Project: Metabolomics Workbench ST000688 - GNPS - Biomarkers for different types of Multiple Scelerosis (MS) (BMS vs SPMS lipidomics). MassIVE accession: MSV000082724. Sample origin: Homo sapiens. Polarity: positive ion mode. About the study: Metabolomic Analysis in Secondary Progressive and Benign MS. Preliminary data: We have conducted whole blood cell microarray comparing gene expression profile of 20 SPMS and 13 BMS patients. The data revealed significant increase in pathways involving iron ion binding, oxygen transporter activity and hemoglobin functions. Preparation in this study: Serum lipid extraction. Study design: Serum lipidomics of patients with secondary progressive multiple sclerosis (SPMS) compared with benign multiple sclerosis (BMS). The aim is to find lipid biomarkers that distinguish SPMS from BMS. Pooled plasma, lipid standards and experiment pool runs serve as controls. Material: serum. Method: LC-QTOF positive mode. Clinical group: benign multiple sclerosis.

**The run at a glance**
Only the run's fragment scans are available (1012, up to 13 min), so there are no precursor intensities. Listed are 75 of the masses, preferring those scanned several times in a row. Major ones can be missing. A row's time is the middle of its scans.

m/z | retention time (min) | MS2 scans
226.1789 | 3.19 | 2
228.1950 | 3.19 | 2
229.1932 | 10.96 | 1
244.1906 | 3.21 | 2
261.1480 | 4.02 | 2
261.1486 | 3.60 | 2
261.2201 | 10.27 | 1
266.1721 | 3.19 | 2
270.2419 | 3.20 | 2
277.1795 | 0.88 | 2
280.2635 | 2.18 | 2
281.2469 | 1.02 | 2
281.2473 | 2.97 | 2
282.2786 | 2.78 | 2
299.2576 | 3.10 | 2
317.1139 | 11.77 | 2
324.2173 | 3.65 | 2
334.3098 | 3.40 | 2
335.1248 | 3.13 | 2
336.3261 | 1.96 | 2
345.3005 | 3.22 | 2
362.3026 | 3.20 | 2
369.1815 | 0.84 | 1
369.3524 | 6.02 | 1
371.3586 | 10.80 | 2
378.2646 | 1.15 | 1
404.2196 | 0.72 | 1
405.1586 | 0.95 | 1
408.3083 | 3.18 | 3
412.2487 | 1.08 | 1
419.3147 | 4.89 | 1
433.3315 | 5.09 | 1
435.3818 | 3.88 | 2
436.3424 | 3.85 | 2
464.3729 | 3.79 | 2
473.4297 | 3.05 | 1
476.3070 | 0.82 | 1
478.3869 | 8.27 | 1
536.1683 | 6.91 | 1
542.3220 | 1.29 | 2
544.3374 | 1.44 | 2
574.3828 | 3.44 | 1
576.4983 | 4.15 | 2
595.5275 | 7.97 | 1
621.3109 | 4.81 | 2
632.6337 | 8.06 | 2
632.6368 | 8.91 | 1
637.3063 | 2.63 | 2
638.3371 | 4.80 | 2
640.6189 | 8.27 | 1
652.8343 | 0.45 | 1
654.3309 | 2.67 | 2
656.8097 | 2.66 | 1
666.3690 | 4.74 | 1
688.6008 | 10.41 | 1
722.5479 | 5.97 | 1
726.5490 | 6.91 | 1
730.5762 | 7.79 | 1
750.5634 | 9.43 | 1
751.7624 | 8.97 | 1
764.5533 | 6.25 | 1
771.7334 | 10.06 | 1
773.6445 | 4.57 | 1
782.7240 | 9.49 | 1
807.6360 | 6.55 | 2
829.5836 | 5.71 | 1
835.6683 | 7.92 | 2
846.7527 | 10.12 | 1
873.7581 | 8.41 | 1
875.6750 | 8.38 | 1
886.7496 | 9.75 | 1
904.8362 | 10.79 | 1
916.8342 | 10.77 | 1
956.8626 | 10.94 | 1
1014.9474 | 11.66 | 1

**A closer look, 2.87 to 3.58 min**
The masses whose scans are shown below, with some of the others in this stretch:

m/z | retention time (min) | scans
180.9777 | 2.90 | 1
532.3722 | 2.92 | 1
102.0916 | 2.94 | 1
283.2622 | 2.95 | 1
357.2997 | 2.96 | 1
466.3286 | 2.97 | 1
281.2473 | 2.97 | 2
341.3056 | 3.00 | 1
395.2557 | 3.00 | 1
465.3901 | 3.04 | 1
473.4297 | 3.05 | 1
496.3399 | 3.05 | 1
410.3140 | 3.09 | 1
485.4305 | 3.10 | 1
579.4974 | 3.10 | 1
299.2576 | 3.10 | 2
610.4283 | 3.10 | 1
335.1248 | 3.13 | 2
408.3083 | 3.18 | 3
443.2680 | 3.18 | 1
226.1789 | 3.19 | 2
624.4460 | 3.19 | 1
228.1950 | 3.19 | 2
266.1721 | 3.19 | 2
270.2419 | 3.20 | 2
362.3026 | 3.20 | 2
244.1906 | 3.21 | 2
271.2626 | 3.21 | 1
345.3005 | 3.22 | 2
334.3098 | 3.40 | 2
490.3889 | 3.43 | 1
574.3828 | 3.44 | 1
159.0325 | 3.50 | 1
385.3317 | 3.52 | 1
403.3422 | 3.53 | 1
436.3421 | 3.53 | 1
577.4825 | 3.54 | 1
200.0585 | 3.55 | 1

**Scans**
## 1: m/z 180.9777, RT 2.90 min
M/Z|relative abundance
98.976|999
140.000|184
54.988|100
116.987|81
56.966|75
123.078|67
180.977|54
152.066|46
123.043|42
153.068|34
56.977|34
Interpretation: Reads as inorganic or metal-containing ion.

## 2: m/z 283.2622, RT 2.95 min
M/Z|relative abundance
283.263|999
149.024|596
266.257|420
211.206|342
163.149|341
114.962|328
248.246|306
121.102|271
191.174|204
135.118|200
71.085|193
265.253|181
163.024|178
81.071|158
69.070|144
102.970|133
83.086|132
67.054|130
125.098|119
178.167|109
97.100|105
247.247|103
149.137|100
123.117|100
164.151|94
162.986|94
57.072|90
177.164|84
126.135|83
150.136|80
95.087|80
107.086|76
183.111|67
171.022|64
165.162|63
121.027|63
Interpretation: The ion is C18H35O2+.

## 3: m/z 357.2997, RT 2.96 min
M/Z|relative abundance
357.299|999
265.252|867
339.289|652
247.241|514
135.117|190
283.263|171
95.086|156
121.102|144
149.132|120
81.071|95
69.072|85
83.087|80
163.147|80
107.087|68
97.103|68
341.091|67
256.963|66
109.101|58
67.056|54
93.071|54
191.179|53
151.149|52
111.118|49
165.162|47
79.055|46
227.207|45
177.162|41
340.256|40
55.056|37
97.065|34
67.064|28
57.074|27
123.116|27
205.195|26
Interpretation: C21H40O4, seen as [M+H]+: MG 18:1.
Annotated peaks: m/z 81.071 C6H9+ | m/z 95.086 C7H11+ | m/z 97.065 C6H9O+ | m/z 109.101 C8H13+ | m/z 123.116 C9H15+ | m/z 135.117 C10H15+ | m/z 149.132 C11H17+ | m/z 151.149 C11H19+ | m/z 163.147 C12H19+ | m/z 165.162 C12H21+ | m/z 191.179 C14H23+ | m/z 247.241 C18H31+ | m/z 265.252 C18H33O+ | m/z 283.263 C18H35O2+ | m/z 339.289 C21H39O3+ | m/z 357.299 precursor

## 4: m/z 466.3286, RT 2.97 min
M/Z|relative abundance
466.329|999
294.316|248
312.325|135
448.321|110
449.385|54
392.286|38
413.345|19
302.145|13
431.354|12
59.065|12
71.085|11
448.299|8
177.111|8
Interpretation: Likely formula C23H48NO6P ([M+H]+, ion C23H49NO6P+).
Annotated peaks: m/z 71.085 C5H11+ | m/z 294.316 C20H40N+ | m/z 312.325 C20H42NO+ | m/z 448.321 C23H47NO5P+ | m/z 466.329 precursor

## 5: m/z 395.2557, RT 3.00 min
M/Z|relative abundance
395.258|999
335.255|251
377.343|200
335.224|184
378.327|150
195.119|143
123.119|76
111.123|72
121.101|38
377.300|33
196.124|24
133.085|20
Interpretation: Appears at about the same time as scan 3, and the two masses fit one molecule, C21H40O4, as [M+H]+ there and [M+K]+ here. So this ion is probably C21H40KO4+.

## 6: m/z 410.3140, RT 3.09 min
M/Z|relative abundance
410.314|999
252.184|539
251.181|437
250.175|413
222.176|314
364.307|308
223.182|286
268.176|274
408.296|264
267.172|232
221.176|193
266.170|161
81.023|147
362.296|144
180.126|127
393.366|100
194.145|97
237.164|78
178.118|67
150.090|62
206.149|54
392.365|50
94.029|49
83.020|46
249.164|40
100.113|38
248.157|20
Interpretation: Losses from the precursor: CH2O2 to 364.307. Fragments with one fitting formula: 100.113 C6H14N+, 94.029 C5H4NO+. No formula scored well. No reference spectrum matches.

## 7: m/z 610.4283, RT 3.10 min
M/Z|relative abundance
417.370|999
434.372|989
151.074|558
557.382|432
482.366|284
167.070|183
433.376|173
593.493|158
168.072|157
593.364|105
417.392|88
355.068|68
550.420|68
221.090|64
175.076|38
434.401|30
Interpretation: Best ion formula, uncertain: C34H60NO8+. This scan alone may not settle the call.
Annotated peaks: m/z 167.070 C9H11O3+ | m/z 417.370 C28H49O2+ | m/z 417.392 C25H53O4+ | m/z 434.372 C28H50O3+• | m/z 482.366 C24H52NO8+ | m/z 557.382 C34H53O6+

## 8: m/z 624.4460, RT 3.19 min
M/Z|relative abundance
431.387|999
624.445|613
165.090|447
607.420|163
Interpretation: Likely formula C35H58O8 ([M+NH4]+, ion C35H62NO8+).
Annotated peaks: m/z 165.090 C10H13O2+ | m/z 431.387 C29H51O2+ | m/z 607.420 C35H59O8+ | m/z 624.445 precursor
Structure candidates for C35H58O8 [M+NH4]+, most likely first: Cc1c(C)c2c(c(C)c1OC1OC(C(=O)O)C(O)C(O)C1O)CCC(C)(CCCC(C)CCCC(C)CCCC(C)C)O2 (in silico) 0.23 | other 0.77

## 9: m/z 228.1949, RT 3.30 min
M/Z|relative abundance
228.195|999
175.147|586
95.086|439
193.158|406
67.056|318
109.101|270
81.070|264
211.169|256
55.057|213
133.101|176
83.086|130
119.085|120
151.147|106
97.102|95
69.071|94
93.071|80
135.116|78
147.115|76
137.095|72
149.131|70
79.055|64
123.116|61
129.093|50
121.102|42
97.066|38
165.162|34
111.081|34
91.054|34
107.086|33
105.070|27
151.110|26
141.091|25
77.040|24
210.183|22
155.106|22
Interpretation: The ion is C13H26NO2+. Class: Fatty Acyls.
Annotated peaks: m/z 79.055 C6H7+ | m/z 81.070 C6H9+ | m/z 83.086 C6H11+ | m/z 91.054 C7H7+ | m/z 93.071 C7H9+ | m/z 95.086 C7H11+ | m/z 97.066 C6H9O+ | m/z 97.102 C7H13+ | m/z 105.070 C8H9+ | m/z 107.086 C8H11+ | m/z 109.101 C8H13+ | m/z 119.085 C9H11+ | m/z 121.102 C9H13+ | m/z 123.116 C9H15+ | m/z 133.101 C10H13+ | m/z 141.091 C8H13O2+ | m/z 149.131 C11H17+ | m/z 151.147 C11H19+ | m/z 165.162 C12H21+ | m/z 175.147 C13H19+ | m/z 193.158 C13H21O+ | m/z 211.169 C13H23O2+ | m/z 228.195 precursor

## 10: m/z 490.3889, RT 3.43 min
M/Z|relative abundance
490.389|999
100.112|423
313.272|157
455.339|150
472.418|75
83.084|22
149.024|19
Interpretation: Likely formula C30H51NO4 ([M+H]+, ion C30H52NO4+). Class: Steroids and steroid derivatives.
Annotated peaks: m/z 83.084 C6H11+ | m/z 100.112 C6H14N+ | m/z 313.272 C19H37O3+ | m/z 490.389 precursor

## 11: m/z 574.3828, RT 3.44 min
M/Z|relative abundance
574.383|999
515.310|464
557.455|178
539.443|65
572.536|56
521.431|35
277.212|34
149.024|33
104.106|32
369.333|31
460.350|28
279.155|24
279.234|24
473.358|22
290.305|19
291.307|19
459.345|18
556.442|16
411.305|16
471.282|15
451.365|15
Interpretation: Likely formula C28H58NO7P ([M+Na]+, ion C28H58NNaO7P+).
Annotated peaks: m/z 104.106 C5H14NO+ | m/z 149.024 C8H5O3+ | m/z 277.212 C16H30NaO2+ | m/z 279.234 C18H31O2+ | m/z 460.350 C23H52NNaO4P+ | m/z 515.310 C25H49NaO7P+ | m/z 574.383 precursor

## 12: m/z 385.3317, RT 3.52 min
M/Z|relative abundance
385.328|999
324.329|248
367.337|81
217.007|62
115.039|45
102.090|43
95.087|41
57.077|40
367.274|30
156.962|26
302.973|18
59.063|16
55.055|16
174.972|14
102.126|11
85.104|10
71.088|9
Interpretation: The ion is C23H45O4+. Another ion of the same compound would help confirm this.

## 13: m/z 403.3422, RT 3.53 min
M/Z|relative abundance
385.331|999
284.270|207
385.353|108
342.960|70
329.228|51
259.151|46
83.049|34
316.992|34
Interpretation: Likely formula C23H46O5 ([M+H]+, ion C23H47O5+).
Annotated peaks: m/z 385.331 C23H45O4+
Structure candidates for C23H46O5 [M+H]+, most likely first: [3-hydroxy-2,2-bis(hydroxymethyl)propyl] octadecanoate, CCCCCCCCCCCCCCCCCC(=O)OCC(CO)(CO)CO 0.16 | CC(CCC(C(=O)OCC(CO)(CO)CO)C(C)CC(C)(C)C)CC(C)(C)C 0.04 | other 0.80

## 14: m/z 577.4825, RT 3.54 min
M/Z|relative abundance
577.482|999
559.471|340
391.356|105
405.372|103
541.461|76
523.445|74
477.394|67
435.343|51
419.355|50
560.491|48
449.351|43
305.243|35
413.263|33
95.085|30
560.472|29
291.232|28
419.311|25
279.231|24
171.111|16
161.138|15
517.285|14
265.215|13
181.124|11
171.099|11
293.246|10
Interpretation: Best ion formula, uncertain: C36H65O5+.
Annotated peaks: m/z 95.085 C7H11+ | m/z 279.231 C18H31O2+ | m/z 291.232 C19H31O2+ | m/z 391.356 C26H47O2+ | m/z 405.372 C27H49O2+ | m/z 477.394 C30H53O4+ | m/z 541.461 C36H61O3+ | m/z 559.471 C36H63O4+ | m/z 577.482 precursor

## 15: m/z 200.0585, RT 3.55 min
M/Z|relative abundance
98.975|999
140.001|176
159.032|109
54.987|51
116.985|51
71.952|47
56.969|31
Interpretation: Reads as calcium adduct ion (CaC7H14NO3+).

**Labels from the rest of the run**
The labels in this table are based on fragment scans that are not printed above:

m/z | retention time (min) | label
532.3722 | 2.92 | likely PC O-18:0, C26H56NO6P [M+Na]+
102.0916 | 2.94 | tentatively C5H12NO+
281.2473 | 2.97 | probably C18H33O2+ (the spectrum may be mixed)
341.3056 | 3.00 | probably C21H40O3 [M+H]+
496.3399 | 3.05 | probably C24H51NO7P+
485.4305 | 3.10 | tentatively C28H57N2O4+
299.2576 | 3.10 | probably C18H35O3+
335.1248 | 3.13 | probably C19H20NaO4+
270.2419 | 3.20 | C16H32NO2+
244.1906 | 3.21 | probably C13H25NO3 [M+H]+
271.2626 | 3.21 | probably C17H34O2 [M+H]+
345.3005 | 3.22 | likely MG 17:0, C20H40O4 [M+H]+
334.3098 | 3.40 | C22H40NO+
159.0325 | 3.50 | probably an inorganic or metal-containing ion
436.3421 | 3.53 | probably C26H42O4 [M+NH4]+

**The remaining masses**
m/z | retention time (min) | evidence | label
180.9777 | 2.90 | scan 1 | probably an inorganic or metal-containing ion
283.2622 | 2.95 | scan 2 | probably C18H35O2+
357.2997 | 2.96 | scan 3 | putatively MG 18:1, C21H40O4 [M+H]+
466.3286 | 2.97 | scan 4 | probably C23H48NO6P [M+H]+
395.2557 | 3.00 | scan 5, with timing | probably [M+K]+ of the molecule that gives 357.2997 (putatively MG 18:1)
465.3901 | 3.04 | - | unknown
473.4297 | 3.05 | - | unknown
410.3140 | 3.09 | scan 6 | unknown
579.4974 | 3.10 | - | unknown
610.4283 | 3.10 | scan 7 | tentatively C34H60NO8+
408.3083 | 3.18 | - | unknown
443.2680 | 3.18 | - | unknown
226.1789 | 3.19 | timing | probably [M+H-H2O]+ of the molecule that gives 244.1906 (C13H25NO3)
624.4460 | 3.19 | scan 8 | probably C35H58O8 [M+NH4]+
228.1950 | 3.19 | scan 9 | C13H26NO2+
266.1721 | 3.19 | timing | probably [M+Na]+ of the molecule that gives 244.1906 (C13H25NO3)
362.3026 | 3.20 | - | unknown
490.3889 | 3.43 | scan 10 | probably C30H51NO4 [M+H]+
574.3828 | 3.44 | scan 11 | probably C28H58NO7P [M+Na]+
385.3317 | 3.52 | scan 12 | probably C23H45O4+
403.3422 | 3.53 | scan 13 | probably C23H46O5 [M+H]+
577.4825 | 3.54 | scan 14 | tentatively C36H65O5+
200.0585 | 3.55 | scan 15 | probably a calcium adduct ion

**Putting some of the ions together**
- At 2.96 min, 2 masses probably come from one molecule, putatively MG 18:1 (C21H40O4): 357.2997 [M+H]+ and 395.2557 [M+K]+.
- At 3.21 min, 3 masses probably come from one molecule, C13H25NO3: 244.1906 [M+H]+, 266.1721 [M+Na]+ and 226.1789 [M+H-H2O]+.